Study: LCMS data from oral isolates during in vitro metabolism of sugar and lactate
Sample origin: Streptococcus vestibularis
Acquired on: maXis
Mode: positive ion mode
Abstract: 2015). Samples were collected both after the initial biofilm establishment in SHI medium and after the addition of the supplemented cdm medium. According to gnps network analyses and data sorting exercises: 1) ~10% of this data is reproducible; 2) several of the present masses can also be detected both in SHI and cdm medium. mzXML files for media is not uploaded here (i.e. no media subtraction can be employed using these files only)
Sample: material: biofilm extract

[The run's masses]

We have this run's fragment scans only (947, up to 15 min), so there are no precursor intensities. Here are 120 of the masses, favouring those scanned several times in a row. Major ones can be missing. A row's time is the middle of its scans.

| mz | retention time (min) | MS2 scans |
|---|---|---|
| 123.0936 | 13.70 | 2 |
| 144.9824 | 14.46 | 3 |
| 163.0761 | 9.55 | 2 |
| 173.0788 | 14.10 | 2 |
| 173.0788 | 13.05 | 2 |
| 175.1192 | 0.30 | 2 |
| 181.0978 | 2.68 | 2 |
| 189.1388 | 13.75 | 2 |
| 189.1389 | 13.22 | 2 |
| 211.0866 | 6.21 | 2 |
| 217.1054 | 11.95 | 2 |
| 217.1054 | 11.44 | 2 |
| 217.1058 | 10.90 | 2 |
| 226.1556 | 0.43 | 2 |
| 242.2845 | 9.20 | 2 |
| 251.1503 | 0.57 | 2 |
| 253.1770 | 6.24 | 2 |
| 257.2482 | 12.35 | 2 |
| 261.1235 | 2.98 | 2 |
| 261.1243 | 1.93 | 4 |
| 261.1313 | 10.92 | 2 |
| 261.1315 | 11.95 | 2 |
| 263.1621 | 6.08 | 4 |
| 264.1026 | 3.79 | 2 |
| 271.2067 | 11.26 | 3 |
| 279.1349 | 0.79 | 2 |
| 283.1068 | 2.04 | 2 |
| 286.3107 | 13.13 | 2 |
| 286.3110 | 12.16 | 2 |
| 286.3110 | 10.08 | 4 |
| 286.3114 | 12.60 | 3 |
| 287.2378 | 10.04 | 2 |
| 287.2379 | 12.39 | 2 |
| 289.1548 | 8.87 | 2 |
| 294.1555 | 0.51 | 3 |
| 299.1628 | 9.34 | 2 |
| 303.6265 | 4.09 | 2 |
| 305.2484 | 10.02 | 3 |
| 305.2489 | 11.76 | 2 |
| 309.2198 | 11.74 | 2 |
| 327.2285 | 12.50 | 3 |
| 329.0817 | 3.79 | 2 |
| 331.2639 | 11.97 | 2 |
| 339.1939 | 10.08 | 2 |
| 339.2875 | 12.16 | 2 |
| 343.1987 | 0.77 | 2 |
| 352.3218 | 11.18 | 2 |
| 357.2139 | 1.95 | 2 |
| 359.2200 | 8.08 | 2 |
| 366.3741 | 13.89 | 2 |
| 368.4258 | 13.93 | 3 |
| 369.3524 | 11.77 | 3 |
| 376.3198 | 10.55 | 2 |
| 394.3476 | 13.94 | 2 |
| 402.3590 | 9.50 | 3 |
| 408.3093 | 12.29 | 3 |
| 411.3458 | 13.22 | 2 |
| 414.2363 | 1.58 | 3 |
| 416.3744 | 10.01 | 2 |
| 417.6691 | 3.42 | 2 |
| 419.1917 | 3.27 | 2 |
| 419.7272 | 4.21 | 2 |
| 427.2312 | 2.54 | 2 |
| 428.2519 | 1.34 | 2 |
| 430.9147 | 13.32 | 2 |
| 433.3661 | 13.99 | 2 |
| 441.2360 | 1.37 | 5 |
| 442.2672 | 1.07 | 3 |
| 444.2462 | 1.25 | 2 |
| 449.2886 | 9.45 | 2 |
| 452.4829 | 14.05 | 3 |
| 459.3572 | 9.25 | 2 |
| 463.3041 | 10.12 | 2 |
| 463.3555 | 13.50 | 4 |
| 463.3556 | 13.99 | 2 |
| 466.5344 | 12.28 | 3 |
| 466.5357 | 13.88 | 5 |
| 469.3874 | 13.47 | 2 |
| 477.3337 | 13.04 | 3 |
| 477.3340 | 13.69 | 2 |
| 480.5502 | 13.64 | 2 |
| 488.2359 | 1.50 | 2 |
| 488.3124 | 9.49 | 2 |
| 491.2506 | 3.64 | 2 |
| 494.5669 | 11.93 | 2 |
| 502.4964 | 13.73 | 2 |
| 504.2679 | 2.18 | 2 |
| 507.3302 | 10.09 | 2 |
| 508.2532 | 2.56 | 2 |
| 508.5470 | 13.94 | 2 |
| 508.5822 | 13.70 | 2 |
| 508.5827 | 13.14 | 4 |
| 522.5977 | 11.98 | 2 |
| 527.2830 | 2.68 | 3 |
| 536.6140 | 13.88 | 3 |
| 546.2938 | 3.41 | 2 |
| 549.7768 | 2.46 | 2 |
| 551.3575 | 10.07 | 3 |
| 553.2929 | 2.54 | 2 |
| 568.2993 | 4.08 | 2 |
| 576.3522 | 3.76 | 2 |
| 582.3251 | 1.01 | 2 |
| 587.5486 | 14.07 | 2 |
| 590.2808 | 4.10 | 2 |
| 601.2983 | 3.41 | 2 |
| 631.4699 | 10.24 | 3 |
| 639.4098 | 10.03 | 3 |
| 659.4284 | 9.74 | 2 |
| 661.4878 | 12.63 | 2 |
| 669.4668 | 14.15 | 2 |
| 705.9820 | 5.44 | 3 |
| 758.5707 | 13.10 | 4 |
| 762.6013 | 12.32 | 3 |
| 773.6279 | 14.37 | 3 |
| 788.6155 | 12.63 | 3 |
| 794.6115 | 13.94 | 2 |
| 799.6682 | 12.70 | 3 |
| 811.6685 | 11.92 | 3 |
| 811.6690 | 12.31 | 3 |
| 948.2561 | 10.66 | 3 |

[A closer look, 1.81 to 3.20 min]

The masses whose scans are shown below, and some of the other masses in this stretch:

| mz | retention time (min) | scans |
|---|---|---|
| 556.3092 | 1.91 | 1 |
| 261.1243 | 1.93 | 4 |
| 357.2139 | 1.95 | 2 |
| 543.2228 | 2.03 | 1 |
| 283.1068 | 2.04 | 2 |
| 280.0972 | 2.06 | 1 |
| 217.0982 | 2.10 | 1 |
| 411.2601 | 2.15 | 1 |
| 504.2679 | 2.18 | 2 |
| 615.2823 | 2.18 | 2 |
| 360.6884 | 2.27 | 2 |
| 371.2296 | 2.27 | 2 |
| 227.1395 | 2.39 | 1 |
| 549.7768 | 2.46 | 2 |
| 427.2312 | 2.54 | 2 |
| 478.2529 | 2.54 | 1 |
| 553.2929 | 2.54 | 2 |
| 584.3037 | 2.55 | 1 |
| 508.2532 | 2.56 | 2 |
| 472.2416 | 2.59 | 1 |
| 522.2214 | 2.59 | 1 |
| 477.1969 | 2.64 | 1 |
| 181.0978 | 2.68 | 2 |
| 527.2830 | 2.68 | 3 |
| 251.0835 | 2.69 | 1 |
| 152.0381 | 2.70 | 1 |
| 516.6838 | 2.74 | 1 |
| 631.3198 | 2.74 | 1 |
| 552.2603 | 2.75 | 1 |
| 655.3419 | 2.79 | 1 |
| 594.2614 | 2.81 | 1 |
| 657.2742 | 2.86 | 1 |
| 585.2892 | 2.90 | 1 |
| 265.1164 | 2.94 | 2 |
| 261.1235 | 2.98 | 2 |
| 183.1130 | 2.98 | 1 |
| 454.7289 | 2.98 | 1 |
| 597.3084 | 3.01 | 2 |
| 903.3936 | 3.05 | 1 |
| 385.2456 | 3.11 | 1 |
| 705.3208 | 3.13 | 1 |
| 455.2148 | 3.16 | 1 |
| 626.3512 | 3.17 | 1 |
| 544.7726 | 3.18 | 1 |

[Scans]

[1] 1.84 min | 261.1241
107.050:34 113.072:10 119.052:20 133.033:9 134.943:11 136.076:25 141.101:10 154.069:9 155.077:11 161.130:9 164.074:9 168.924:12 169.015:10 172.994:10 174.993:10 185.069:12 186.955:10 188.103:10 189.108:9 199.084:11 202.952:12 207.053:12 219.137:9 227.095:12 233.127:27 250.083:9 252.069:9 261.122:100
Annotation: [M+H]+ of C14H16N2O3; a weak lead is cyclo(tyrosyl-prolyl), O=C1NC(Cc2ccc(O)cc2)C(=O)N2CCCC12 or something close to it.

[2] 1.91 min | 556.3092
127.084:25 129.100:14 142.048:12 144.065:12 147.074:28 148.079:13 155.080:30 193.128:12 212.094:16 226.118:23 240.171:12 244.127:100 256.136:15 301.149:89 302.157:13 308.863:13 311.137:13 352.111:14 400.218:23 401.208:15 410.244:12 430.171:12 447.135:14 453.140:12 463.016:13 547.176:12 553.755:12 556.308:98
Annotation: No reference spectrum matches. No confident formula. Mass differences fit C6H10O4 to 410.244. By mass alone: 147.074 C5H11N2O3+.

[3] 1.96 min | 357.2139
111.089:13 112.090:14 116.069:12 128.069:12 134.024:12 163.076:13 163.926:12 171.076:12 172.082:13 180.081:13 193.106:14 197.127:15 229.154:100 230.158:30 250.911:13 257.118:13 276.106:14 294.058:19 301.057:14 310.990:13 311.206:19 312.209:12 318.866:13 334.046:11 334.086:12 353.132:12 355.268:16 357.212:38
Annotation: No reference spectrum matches. No confident formula. Mass differences fit CH2O2 to 311.206. By mass alone: 116.069 C5H10NO2+.

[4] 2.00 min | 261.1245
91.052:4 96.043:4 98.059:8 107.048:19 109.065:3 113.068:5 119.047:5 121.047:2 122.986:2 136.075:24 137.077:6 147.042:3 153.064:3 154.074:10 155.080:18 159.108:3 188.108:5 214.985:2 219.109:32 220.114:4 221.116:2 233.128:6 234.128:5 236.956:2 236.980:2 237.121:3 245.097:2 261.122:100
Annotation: Composition C14H17N2O3+; not identified further. This scan alone may not settle the call.
Peaks: m/z 261.122 precursor; m/z 233.128 C13H17N2O2+; m/z 188.108 C12H14NO+; m/z 155.080 C7H11N2O2+; m/z 147.042 C9H7O2+; m/z 136.075 C8H10NO+; m/z 119.047 C8H7O+; m/z 109.065 C7H9O+; m/z 107.048 C7H7O+; m/z 98.059 C5H8NO+; m/z 96.043 C5H6NO+; m/z 91.052 C2H7N2O2+

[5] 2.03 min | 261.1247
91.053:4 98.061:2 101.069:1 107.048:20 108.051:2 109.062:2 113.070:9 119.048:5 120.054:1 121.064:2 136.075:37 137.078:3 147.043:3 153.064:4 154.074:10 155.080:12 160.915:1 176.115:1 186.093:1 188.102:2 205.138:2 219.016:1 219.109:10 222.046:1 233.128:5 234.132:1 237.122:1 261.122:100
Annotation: Level 3: C14H16N2O3 | [M+H]+ | cyclo(tyrosyl-prolyl) or isomer | O=C1NC(Cc2ccc(O)cc2)C(=O)N2CCCC12.
Peaks: m/z 261.122 precursor; m/z 233.128 C13H17N2O2+; m/z 155.080 C7H11N2O2+; m/z 153.064 C7H9N2O2+; m/z 147.043 C9H7O2+; m/z 136.075 C8H10NO+; m/z 119.048 C8H7O+; m/z 113.070 C5H9N2O+; m/z 107.048 C7H7O+; m/z 98.061 C5H8NO+; m/z 91.053 C7H7+

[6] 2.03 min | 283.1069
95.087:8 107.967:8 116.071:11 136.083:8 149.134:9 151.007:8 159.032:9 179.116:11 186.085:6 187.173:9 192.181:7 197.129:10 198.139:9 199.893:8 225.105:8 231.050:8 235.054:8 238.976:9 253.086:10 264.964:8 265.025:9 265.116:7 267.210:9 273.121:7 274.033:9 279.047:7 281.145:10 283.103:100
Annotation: Composition C14H16N2NaO3+; not identified further. This ion alone may not settle the call.

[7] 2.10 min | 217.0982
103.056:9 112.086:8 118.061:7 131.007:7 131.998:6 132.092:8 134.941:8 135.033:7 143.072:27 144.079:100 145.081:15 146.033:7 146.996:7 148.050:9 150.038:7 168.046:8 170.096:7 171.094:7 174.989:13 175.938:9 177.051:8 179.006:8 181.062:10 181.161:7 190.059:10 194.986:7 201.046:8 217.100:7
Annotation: Ion C12H13N2O2+, likely [M+H]+ of C12H12N2O2; structure open.
Peaks: m/z 168.046 C11H6NO+; m/z 144.079 C10H10N+

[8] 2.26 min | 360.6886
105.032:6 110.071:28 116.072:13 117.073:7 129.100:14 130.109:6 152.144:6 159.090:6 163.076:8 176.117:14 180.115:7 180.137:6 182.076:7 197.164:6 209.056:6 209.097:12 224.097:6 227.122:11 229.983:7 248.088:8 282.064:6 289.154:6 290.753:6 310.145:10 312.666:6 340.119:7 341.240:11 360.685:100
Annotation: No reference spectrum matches. No confident formula. By mass alone: 152.144 C10H18N+, 116.072 C5H10NO2+.

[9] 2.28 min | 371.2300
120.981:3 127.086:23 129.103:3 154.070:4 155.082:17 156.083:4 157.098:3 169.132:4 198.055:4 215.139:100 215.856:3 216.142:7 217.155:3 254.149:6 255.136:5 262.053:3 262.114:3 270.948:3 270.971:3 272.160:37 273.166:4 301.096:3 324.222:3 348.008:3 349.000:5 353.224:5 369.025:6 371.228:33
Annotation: Ion C17H31N4O5+, likely [M+H]+ of C17H30N4O5; structure open.
Peaks: m/z 371.228 precursor; m/z 272.160 C12H22N3O4+; m/z 254.149 C12H20N3O3+; m/z 215.139 C10H19N2O3+; m/z 169.132 C9H17N2O+; m/z 155.082 C7H11N2O2+; m/z 154.070 C4H12NO5+; m/z 127.086 C6H11N2O+
Possible structures for C17H30N4O5 [M+H]+ (probability): CC(C)C(N)C(=O)NCC(=O)N1CCCC1C(=O)NC(C(=O)O)C(C)C (in silico) 22%; not listed 78%

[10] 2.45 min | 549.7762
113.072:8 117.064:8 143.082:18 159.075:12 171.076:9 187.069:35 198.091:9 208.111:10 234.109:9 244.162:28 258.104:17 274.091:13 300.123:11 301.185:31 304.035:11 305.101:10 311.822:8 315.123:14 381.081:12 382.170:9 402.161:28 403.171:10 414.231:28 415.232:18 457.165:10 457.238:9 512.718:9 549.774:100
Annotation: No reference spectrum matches. No confident formula. By mass alone: 117.064 C4H9N2O2+, 113.072 C5H9N2O+.

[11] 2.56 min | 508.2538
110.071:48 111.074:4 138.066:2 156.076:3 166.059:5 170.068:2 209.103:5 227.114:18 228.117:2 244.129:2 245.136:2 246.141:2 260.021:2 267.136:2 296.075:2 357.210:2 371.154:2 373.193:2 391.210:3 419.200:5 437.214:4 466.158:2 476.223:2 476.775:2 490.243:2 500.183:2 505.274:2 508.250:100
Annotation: Ion C22H34N7O7+, likely [M+H]+ of C22H33N7O7; structure open.
Peaks: m/z 508.250 precursor; m/z 490.243 C22H32N7O6+; m/z 437.214 C19H29N6O6+; m/z 419.200 C19H27N6O5+; m/z 391.210 C18H27N6O4+; m/z 156.076 C6H10N3O2+; m/z 138.066 C6H8N3O+; m/z 110.071 C5H8N3+
Possible structures for C22H33N7O7 [M+H]+ (probability): CC(C)CC(NC(=O)CNC(=O)C1CCC(=O)N1)C(=O)NC(Cc1cnc[nH]1)C(=O)NC(C)C(=O)O (in silico) 7%; CCC(C)C(NC(=O)CNC(=O)C1CCC(=O)N1)C(=O)NC(Cc1cnc[nH]1)C(=O)NC(C)C(=O)O (in silico) 5%; not listed 88%

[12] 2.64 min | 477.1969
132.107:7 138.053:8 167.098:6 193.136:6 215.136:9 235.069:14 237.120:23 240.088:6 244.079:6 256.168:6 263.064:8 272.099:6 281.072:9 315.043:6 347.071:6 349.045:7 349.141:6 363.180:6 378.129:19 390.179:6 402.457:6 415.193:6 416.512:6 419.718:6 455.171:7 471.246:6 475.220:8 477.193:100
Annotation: Best ion formula, uncertain: C20H30N4NaO8+. This ion alone may not settle the call.
Peaks: m/z 477.193 precursor; m/z 415.193 C19H28N4NaO5+; m/z 349.141 C17H21N2O6+; m/z 347.071 C15H16NaO8+; m/z 240.088 C11H14NO5+; m/z 215.136 C8H20N2NaO3+

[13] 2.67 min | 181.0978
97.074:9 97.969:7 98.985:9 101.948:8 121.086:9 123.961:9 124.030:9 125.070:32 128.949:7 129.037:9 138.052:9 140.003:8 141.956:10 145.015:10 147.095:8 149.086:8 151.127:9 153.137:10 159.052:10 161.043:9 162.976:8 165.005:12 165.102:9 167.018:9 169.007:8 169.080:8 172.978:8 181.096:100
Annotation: Composition C9H13N2O2+; not identified further. This scan alone may not settle the call.

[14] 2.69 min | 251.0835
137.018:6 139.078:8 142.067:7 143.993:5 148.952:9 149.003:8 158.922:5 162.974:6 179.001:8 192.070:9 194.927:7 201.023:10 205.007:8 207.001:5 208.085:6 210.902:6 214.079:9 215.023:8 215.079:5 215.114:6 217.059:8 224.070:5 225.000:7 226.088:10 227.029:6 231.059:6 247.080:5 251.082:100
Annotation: Composition C10H16N2NaO2S+; not identified further. This ion alone may not settle the call.

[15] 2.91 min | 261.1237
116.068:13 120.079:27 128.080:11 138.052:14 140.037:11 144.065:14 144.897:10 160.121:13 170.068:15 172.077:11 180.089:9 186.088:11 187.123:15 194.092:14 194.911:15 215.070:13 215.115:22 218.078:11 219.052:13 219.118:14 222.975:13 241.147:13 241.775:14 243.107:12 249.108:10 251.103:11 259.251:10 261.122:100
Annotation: Best ion formula, uncertain: C14H17N2O3+. This scan alone may not settle the call.

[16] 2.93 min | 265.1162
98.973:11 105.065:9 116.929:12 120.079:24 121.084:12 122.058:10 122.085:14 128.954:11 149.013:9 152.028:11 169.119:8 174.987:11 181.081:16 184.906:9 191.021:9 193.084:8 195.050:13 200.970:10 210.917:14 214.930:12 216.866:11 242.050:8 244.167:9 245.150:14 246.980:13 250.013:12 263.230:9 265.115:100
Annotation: Best ion formula, uncertain: C11H18N2NaO4+. This ion alone may not settle the call.

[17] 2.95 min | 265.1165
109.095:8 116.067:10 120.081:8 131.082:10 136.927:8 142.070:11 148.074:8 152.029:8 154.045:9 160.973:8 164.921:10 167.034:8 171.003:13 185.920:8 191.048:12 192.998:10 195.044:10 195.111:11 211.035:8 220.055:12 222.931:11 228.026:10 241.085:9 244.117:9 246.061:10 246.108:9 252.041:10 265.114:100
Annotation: Composition C11H18N2NaO4+; not identified further. This ion alone may not settle the call.

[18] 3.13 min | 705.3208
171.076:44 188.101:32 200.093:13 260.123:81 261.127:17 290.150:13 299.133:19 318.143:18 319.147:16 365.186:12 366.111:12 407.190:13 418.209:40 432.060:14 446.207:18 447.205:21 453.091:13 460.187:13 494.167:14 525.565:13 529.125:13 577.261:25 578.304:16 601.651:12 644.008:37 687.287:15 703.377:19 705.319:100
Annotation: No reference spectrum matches. No confident formula.

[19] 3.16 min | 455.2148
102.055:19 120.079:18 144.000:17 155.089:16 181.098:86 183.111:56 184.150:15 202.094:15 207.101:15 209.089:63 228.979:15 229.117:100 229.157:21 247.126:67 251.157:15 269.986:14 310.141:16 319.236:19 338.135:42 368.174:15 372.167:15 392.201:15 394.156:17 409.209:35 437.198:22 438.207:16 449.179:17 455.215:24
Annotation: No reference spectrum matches. Formula candidates: C20H31N4O8+ 0.12. Mass differences fit H2O to 437.198, CH2O2 to 409.209. By mass alone: 102.055 C4H8NO2+.

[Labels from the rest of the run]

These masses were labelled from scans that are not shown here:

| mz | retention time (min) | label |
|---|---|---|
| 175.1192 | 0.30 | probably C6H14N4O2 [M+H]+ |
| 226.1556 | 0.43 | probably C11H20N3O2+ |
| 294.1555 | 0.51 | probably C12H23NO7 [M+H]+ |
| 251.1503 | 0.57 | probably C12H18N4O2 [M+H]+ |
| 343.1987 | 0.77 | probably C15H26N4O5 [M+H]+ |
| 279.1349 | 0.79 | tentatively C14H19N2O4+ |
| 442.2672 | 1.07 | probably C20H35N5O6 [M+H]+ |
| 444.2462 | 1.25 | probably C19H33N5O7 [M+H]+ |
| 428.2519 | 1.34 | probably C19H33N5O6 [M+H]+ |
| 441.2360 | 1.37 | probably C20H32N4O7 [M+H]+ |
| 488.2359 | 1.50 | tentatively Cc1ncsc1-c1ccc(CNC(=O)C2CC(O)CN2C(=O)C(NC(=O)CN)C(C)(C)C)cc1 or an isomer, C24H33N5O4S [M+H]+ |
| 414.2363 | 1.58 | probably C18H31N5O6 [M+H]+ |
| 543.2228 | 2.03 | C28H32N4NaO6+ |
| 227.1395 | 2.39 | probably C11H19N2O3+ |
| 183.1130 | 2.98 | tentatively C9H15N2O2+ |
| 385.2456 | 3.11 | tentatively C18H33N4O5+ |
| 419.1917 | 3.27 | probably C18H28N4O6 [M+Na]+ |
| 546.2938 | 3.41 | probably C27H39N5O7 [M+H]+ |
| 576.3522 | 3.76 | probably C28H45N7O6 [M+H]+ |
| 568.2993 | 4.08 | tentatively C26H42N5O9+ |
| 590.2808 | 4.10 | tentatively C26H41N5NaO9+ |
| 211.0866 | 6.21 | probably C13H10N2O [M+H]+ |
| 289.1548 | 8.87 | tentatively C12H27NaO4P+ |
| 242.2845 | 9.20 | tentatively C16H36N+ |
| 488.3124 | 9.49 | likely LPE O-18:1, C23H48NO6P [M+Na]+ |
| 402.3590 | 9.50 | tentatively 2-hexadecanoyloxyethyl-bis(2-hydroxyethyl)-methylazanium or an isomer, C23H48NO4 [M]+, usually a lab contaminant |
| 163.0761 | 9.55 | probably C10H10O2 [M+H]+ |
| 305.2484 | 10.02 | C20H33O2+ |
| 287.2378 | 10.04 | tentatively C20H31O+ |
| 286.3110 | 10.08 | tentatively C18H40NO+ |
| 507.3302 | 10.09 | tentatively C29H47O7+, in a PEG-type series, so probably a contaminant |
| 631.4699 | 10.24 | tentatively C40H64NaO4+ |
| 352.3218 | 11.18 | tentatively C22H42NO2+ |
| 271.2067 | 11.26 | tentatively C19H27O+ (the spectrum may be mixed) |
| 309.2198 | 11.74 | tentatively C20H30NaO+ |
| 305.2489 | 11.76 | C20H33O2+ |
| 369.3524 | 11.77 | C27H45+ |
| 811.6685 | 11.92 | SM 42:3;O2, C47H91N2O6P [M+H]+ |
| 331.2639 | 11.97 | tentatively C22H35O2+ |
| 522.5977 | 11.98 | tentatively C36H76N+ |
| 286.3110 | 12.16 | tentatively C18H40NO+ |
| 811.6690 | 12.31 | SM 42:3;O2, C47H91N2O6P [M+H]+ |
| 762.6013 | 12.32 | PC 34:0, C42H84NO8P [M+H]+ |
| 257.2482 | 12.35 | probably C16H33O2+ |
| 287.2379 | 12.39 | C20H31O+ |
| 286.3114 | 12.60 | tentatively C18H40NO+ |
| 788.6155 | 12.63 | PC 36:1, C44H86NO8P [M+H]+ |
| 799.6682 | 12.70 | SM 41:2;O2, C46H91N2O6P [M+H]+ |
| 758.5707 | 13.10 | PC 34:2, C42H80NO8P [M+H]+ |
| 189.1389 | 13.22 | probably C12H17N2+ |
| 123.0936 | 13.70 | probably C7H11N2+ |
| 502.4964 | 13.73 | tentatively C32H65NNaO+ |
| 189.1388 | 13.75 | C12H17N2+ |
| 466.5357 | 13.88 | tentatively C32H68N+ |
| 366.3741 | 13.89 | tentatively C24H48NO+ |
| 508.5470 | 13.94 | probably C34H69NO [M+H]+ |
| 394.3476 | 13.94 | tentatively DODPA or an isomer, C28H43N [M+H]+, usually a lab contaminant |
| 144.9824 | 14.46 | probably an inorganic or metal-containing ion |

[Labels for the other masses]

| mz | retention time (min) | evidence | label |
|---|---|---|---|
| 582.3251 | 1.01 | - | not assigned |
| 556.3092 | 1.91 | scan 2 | not assigned |
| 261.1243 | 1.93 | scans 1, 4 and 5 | tentatively cyclo(tyrosyl-prolyl) or an isomer, C14H16N2O3 [M+H]+ |
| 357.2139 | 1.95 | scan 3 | not assigned |
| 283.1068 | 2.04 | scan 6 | probably C14H16N2NaO3+ |
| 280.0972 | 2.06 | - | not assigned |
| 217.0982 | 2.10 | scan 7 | probably C12H12N2O2 [M+H]+ |
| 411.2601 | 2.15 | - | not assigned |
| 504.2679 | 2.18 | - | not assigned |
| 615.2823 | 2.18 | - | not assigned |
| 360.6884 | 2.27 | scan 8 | not assigned |
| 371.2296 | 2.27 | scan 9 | probably C17H30N4O5 [M+H]+ |
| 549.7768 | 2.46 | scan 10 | not assigned |
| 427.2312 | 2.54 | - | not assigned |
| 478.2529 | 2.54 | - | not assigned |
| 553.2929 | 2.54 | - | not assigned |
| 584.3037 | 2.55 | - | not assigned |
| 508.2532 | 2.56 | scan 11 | probably C22H33N7O7 [M+H]+ |
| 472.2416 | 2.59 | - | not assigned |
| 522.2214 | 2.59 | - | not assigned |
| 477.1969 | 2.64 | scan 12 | tentatively C20H30N4NaO8+ |
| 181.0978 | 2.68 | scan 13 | probably C9H13N2O2+ |
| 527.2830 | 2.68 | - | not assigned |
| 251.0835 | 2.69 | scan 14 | probably C10H16N2NaO2S+ |
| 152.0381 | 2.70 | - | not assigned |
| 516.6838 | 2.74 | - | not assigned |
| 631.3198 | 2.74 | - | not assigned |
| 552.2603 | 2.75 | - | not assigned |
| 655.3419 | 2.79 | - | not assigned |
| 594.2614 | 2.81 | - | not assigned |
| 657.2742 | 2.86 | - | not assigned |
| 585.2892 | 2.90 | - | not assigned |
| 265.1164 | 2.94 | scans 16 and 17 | tentatively C11H18N2NaO4+ |
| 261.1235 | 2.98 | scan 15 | tentatively C14H17N2O3+ |
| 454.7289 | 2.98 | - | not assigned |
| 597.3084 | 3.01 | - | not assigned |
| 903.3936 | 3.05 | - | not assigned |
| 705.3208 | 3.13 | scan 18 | not assigned |
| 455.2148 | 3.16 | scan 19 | not assigned |
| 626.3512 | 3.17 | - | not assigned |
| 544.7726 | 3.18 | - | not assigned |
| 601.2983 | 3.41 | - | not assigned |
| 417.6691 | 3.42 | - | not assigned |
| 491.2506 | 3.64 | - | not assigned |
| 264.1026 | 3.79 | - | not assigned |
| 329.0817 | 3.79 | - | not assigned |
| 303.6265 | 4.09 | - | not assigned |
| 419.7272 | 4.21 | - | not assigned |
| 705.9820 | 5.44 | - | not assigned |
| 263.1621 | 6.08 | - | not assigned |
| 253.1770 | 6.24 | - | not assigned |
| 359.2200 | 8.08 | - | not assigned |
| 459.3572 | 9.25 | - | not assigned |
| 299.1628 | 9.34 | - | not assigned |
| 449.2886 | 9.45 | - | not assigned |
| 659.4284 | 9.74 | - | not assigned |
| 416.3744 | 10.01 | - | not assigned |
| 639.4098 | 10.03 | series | probably an ethoxylated polymer, in a series 44.026 Da apart in neutral mass |
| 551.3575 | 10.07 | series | probably an ethoxylated polymer, in a series 44.026 Da apart in neutral mass |
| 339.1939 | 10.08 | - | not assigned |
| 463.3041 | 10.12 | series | probably an ethoxylated polymer, in a series 44.026 Da apart in neutral mass |
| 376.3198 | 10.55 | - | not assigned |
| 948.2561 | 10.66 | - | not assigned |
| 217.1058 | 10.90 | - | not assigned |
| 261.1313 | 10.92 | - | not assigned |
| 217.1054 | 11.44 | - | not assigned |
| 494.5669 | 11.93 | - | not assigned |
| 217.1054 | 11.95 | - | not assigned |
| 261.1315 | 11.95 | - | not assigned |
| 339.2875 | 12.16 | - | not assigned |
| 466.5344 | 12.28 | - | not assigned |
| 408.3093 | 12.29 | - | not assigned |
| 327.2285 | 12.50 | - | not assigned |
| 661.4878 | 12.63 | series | probably an ethoxylated polymer, in a series 44.026 Da apart in neutral mass |
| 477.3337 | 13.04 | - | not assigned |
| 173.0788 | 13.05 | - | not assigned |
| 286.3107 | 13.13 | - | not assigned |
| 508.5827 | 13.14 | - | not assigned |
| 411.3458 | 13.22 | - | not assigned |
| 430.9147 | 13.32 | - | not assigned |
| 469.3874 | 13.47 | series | probably an ethoxylated polymer, in a series 44.026 Da apart in neutral mass |
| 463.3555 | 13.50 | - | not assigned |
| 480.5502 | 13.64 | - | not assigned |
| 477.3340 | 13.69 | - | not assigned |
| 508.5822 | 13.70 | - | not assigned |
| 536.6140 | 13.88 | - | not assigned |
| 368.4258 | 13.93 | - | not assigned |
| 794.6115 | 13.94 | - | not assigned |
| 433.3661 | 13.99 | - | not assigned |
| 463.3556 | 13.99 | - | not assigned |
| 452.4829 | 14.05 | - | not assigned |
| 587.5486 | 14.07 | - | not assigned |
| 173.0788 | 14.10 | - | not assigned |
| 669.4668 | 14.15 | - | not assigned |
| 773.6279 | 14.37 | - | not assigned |